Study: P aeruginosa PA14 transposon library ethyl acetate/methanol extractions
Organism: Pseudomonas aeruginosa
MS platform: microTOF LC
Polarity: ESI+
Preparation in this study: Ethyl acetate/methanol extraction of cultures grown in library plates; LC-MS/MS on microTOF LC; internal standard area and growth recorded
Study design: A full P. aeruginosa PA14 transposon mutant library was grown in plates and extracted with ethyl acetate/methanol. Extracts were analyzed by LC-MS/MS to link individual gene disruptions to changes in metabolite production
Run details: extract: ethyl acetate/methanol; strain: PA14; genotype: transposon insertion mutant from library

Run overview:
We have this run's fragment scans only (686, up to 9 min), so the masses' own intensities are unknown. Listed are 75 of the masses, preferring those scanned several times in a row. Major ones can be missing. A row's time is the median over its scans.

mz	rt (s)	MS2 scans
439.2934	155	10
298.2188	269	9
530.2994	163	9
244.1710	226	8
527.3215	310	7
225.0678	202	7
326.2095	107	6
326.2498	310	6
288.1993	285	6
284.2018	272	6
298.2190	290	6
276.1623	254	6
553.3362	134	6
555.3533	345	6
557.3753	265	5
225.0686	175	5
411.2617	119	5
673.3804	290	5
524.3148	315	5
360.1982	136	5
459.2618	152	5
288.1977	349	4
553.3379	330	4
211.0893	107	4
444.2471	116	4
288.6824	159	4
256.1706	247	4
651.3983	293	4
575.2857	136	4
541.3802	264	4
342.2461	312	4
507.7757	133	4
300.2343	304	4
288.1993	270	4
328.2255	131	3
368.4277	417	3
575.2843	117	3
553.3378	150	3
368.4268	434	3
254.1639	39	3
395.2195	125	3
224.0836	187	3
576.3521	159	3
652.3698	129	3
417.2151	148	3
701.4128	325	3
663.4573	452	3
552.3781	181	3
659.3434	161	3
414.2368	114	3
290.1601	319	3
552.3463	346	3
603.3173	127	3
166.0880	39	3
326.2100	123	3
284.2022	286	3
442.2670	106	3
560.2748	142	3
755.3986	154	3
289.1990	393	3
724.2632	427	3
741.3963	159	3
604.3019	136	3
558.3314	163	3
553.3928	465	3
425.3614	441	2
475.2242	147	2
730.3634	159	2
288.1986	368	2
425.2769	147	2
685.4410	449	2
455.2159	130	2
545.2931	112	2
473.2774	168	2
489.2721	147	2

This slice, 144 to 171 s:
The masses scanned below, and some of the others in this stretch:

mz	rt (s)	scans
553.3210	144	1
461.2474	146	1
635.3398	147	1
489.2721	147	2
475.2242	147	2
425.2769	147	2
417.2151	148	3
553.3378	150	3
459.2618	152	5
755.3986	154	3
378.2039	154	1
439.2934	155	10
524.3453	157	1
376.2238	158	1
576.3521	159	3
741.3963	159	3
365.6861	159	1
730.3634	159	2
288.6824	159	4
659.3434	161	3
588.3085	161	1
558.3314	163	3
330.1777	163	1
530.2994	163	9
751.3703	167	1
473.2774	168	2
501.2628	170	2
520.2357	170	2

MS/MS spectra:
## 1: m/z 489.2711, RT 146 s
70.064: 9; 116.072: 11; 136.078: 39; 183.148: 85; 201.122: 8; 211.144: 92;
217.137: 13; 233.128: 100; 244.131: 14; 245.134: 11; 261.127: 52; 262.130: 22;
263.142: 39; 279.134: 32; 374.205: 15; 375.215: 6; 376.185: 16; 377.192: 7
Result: Best ion formula, uncertain: C25H37N4O6+. This scan alone may not settle the call.
Possible structures for C25H36N4O6 [M+H]+ (probability): CC(C)CC(N)C(=O)N1CCCC1C(=O)NC(Cc1ccc(O)cc1)C(=O)N1CCCC1C(=O)O, p=0.21; CCC(C)C(N)C(=O)N1CCCC1C(=O)NC(Cc1ccc(O)cc1)C(=O)N1CCCC1C(=O)O (in silico), p=0.03; none of these, p=0.76
Peak assignments: m/z 377.192 C21H29O6+; m/z 376.185 C19H26N3O5+; m/z 374.205 C20H28N3O4+; m/z 279.134 C14H19N2O4+; m/z 261.127 C19H17O+; m/z 245.134 C19H17+; m/z 233.128 C13H17N2O2+; m/z 211.144 C11H19N2O2+; m/z 201.122 C9H17N2O3+; m/z 183.148 C10H19N2O+; m/z 116.072 C5H10NO2+; m/z 70.064 C4H8N+

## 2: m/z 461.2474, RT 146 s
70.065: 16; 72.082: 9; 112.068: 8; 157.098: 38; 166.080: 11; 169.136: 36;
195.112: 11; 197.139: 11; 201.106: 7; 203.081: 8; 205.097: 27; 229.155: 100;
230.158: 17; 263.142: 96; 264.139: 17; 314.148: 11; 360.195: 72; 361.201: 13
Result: Ion C20H37N4O6S+, likely [M+H]+ of C20H36N4O6S; structure open. This scan alone may not settle the call.
Possible structures for C20H36N4O6S [M+H]+ (probability): CCC(C)C(NC(=O)C1CCCN1C(=O)C(CCSC)NC(=O)C(N)C(C)O)C(=O)O (in silico), p=0.08; CSCCC(NC(=O)C(N)C(C)O)C(=O)N1CCCC1C(=O)NC(CC(C)C)C(=O)O (in silico), p=0.04; none of these, p=0.88
Peak assignments: m/z 314.148 C17H20N3O3+; m/z 229.155 C11H21N2O3+; m/z 205.097 C11H13N2O2+; m/z 203.081 C11H11N2O2+; m/z 201.106 C9H17N2OS+; m/z 197.139 C9H17N4O+; m/z 195.112 C10H15N2O2+; m/z 157.098 C7H13N2O2+; m/z 72.082 C4H10N+; m/z 70.065 C4H8N+

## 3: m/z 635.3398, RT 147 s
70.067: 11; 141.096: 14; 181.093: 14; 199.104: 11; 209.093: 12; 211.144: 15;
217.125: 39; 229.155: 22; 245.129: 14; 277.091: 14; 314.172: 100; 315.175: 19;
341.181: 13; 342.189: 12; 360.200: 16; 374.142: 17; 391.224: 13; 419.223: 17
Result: Best ion formula, uncertain: C30H47N6O9+. This scan alone may not settle the call.
Peak assignments: m/z 245.129 C14H17N2O2+; m/z 229.155 C11H21N2O3+; m/z 211.144 C11H19N2O2+; m/z 209.093 C10H13N2O3+; m/z 199.104 C4H15N4O5+; m/z 181.093 C4H13N4O4+

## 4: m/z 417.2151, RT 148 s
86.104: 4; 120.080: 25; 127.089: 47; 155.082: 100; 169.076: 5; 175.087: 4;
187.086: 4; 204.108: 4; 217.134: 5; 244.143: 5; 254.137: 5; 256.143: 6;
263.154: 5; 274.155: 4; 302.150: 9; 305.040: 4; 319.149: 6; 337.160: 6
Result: Best ion formula, uncertain: C21H29N4O5+.
Possible structures for C21H28N4O5 [M+H]+ (probability): NCC(=O)N1CCCC1C(=O)NC(Cc1ccccc1)C(=O)N1CCCC1C(=O)O (in silico), p=0.11; none of these, p=0.89
Peak assignments: m/z 302.150 C16H20N3O3+; m/z 263.154 C18H19N2+; m/z 256.143 C15H18N3O+; m/z 254.137 C13H20NO4+; m/z 244.143 C14H18N3O+; m/z 217.134 C13H17N2O+; m/z 187.086 C11H11N2O+; m/z 169.076 C11H9N2+; m/z 155.082 C7H11N2O2+; m/z 120.080 C8H10N+

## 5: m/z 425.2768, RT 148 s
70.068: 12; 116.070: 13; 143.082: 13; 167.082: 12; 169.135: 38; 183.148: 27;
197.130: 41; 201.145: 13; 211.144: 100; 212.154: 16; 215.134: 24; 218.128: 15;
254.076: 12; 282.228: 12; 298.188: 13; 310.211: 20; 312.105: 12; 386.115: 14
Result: Ion C21H37N4O5+, likely [M+H]+ of C21H36N4O5; structure open. This scan alone may not settle the call.
Possible structures for C21H36N4O5 [M+H]+ (probability): CC(C)CC(N)C(=O)N1CCCC1C(=O)NC(C(=O)N1CCCC1C(=O)O)C(C)C (in silico), p=0.12; CCC(C)C(N)C(=O)N1CCCC1C(=O)NC(C(=O)N1CCCC1C(=O)O)C(C)C (in silico), p=0.04; none of these, p=0.84
Peak assignments: m/z 310.211 C16H28N3O3+; m/z 254.076 C10H12N3O5+; m/z 218.128 C12H16N3O+; m/z 211.144 C11H19N2O2+; m/z 183.148 C10H19N2O+; m/z 169.135 C9H17N2O+; m/z 167.082 C8H11N2O2+; m/z 143.082 C6H11N2O2+; m/z 116.070 C5H10NO2+

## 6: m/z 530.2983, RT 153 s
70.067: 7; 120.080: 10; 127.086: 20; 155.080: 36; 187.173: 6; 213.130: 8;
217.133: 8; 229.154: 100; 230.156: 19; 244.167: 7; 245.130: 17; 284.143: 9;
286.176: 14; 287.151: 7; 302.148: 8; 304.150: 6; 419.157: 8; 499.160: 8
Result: [M+H]+ of C27H39N5O6; a weak lead is CCC(C)C(NC(=O)C1CCCN1C(=O)CNC(=O)C1CCCN1C(=O)C(N)Cc1ccccc1)C(=O)O or something close to it. This scan alone may not settle the call.
Possible structures for C27H39N5O6 [M+H]+ (probability): CCC(C)C(NC(=O)C1CCCN1C(=O)CNC(=O)C1CCCN1C(=O)C(N)Cc1ccccc1)C(=O)O, p=0.33; CC(C)CC(NC(=O)C1CCCN1C(=O)CNC(=O)C1CCCN1C(=O)C(N)Cc1ccccc1)C(=O)O (in silico), p=0.07; CCC(C)C(NC(=O)C1CCCN1C(=O)C(Cc1ccccc1)NC(=O)C1CCCN1C(=O)CN)C(=O)O, p=0.03; none of these, p=0.57
Peak assignments: m/z 304.150 C12H22N3O6+; m/z 286.176 C13H24N3O4+; m/z 284.143 C21H18N+; m/z 229.154 C11H21N2O3+; m/z 217.133 C13H17N2O+; m/z 127.086 C6H11N2O+; m/z 120.080 C8H10N+

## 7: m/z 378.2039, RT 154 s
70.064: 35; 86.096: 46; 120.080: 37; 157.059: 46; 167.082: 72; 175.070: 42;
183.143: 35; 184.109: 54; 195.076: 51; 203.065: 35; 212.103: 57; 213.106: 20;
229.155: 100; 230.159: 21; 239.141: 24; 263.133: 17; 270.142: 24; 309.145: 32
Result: Probably not a sample metabolite as such: magnesium adduct ion, MgC18H30N2O5+.

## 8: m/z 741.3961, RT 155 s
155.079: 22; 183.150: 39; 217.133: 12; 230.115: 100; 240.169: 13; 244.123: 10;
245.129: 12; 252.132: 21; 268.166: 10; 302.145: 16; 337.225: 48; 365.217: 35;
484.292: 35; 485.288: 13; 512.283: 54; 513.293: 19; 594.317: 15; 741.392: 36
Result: [M+H]+ of C36H52N8O9; a weak lead is CCC(C)C(NC(=O)C1CCCN1C(=O)CNC(=O)C1CCCN1C(=O)C(N)Cc1ccccc1)C(=O)N1CCCC1C(=O)NC(CC(N)=O)C(=O)O or something close to it.
Peak assignments: m/z 741.392 C36H53N8O9+ (precursor); m/z 268.166 C13H22N3O3+; m/z 244.123 C5H18N5O6+; m/z 217.133 C13H17N2O+; m/z 183.150 C10H19N2O+

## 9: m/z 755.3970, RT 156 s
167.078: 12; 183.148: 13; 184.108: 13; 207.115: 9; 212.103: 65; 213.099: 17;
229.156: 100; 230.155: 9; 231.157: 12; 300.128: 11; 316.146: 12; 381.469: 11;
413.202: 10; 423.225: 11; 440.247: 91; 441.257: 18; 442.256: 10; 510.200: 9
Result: Ion C33H55N8O12+, likely [M+H]+ of C33H54N8O12; structure open.
Peak assignments: m/z 230.155 C15H20NO+; m/z 229.156 C11H21N2O3+; m/z 212.103 C9H14N3O3+; m/z 184.108 C8H14N3O2+; m/z 183.148 C10H19N2O+

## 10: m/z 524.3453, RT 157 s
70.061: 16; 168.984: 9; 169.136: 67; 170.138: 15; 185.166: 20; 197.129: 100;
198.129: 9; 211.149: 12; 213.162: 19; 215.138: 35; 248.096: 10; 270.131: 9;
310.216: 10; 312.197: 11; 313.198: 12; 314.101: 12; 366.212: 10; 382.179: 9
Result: Best ion formula, uncertain: C26H46N5O6+.
Possible structures for C26H45N5O6 [M+H]+ (probability): CC(C)CC(NC(=O)C(N)C(C)C)C(=O)N1CCCC1C(=O)NC(C(=O)N1CCCC1C(=O)O)C(C)C, p=0.10; CCC(C)C(NC(=O)C1CCCN1C(=O)C(N)C(C)C)C(=O)N1CCCC1C(=O)NC(C(=O)O)C(C)C (in silico), p=0.05; none of these, p=0.85
Peak assignments: m/z 366.212 C17H28N5O4+; m/z 313.198 C17H29O5+; m/z 248.096 C7H14N5O5+; m/z 211.149 C16H19+; m/z 197.129 C10H17N2O2+; m/z 185.166 C10H21N2O+

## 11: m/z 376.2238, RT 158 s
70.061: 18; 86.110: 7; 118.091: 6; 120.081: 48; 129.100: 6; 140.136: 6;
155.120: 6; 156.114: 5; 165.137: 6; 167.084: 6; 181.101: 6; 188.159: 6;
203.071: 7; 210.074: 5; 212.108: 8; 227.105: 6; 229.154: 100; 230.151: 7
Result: Best ion formula, uncertain: C20H30N3O4+.
Possible structures for C20H29N3O4 [M+H]+ (probability): Phe-Pro-Ile, CCC(C)C(NC(=O)C1CCCN1C(=O)C(N)Cc1ccccc1)C(=O)O, p=0.38; CC(C)C(NC(=O)C1CCN(C(=O)C(N)Cc2ccccc2)CC1)C(=O)O, p=0.06; none of these, p=0.56
Peak assignments: m/z 229.154 C11H21N2O3+; m/z 227.105 C15H15O2+; m/z 212.108 C14H14NO+; m/z 210.074 C10H12NO4+; m/z 203.071 C12H11O3+; m/z 181.101 C14H13+; m/z 167.084 C13H11+; m/z 165.137 C10H17N2+; m/z 120.081 C8H10N+

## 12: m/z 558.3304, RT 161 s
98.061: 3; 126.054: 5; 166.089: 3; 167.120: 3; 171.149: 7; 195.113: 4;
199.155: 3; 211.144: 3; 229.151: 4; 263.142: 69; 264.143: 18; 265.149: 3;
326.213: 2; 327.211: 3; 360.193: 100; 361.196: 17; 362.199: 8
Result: [M+H]+ of C29H43N5O6; probably CC(C)C(N)C(=O)NC(C(=O)N1CCCC1C(=O)N1CCCC1C(=O)NC(Cc1ccccc1)C(=O)O)C(C)C or a near isomer. Likely class: Polypeptides.
Peak assignments: m/z 360.193 C19H26N3O4+; m/z 195.113 C10H15N2O2+; m/z 171.149 C9H19N2O+

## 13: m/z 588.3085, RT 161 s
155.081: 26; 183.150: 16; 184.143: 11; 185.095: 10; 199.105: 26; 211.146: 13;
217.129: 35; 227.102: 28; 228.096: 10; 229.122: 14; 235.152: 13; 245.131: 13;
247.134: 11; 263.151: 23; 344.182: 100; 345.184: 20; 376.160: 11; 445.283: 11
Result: Ion C29H42N5O8+, likely [M+H]+ of C29H41N5O8; structure open. This scan alone may not settle the call.
Peak assignments: m/z 376.160 C17H22N5O5+; m/z 247.134 C15H19O3+; m/z 229.122 C15H17O2+; m/z 227.102 C10H15N2O4+; m/z 217.129 C8H17N4O3+; m/z 199.105 C4H15N4O5+; m/z 184.143 C9H18N3O+; m/z 183.150 C10H19N2O+; m/z 155.081 C7H11N2O2+

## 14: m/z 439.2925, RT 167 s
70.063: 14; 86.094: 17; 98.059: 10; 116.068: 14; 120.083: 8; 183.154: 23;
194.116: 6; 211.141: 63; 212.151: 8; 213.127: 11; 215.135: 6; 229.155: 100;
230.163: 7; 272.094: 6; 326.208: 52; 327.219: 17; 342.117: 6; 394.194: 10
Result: Best ion formula, uncertain: C22H39N4O5+.
Possible structures for C22H38N4O5 [M+H]+ (probability): CC(C)CC(N)C(=O)N1CCCC1C(=O)N1CCCC1C(=O)NC(CC(C)C)C(=O)O, p=0.06; CCC(C)C(N)C(=O)N1CCCC1C(=O)N1CCCC1C(=O)NC(C(=O)O)C(C)CC (in silico), p=0.04; none of these, p=0.90
Peak assignments: m/z 229.155 C11H21N2O3+; m/z 213.127 C15H17O+; m/z 211.141 C6H19N4O4+; m/z 194.116 C11H16NO2+; m/z 98.059 C5H8NO+

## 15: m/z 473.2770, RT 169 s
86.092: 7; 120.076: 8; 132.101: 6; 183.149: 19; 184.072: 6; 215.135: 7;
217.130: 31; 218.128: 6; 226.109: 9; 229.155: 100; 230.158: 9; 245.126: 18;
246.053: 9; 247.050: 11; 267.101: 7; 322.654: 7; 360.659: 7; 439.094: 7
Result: Ion C25H37N4O5+, likely [M+H]+ of C25H36N4O5; structure open. Likely class: Polypeptides. This scan alone may not settle the call.
Possible structures for C25H36N4O5 [M+H]+ (probability): CCC(C)C(NC(=O)C1CCCN1C(=O)C(Cc1ccccc1)NC(=O)C1CCCN1)C(=O)O (in silico), p=0.15; CC(C)CC(NC(=O)C1CCCN1C(=O)C(Cc1ccccc1)NC(=O)C1CCCN1)C(=O)O (in silico), p=0.03; none of these, p=0.82
Peak assignments: m/z 267.101 C17H15O3+; m/z 229.155 C11H21N2O3+; m/z 226.109 C11H16NO4+; m/z 218.128 C12H16N3O+; m/z 217.130 C8H17N4O3+; m/z 183.149 C10H19N2O+; m/z 132.101 C6H14NO2+; m/z 120.076 C3H10N3O2+

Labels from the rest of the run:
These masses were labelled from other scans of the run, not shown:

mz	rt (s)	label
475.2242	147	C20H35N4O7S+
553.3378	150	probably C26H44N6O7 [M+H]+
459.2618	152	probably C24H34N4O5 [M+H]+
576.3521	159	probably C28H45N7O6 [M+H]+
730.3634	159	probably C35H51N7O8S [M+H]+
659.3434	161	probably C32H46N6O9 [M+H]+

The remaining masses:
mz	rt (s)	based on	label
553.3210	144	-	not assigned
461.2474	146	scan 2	probably C20H36N4O6S [M+H]+
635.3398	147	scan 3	tentatively C30H47N6O9+
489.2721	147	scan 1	tentatively C25H37N4O6+
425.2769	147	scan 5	probably C21H36N4O5 [M+H]+
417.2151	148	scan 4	tentatively C21H29N4O5+
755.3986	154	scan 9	probably C33H54N8O12 [M+H]+
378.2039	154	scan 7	probably a magnesium adduct ion
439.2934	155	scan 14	tentatively C22H39N4O5+
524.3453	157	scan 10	tentatively C26H46N5O6+
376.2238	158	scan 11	tentatively C20H30N3O4+
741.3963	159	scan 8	tentatively CCC(C)C(NC(=O)C1CCCN1C(=O)CNC(=O)C1CCCN1C(=O)C(N)Cc1ccccc1)C(=O)N1CCCC1C(=O)NC(CC(N)=O)C(=O)O or an isomer, C36H52N8O9 [M+H]+
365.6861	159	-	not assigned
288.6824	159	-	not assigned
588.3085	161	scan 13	probably C29H41N5O8 [M+H]+
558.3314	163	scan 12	likely CC(C)C(N)C(=O)NC(C(=O)N1CCCC1C(=O)N1CCCC1C(=O)NC(Cc1ccccc1)C(=O)O)C(C)C or an isomer, C29H43N5O6 [M+H]+
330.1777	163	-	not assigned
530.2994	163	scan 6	tentatively CCC(C)C(NC(=O)C1CCCN1C(=O)CNC(=O)C1CCCN1C(=O)C(N)Cc1ccccc1)C(=O)O or an isomer, C27H39N5O6 [M+H]+
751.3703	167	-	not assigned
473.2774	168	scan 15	probably C25H36N4O5 [M+H]+
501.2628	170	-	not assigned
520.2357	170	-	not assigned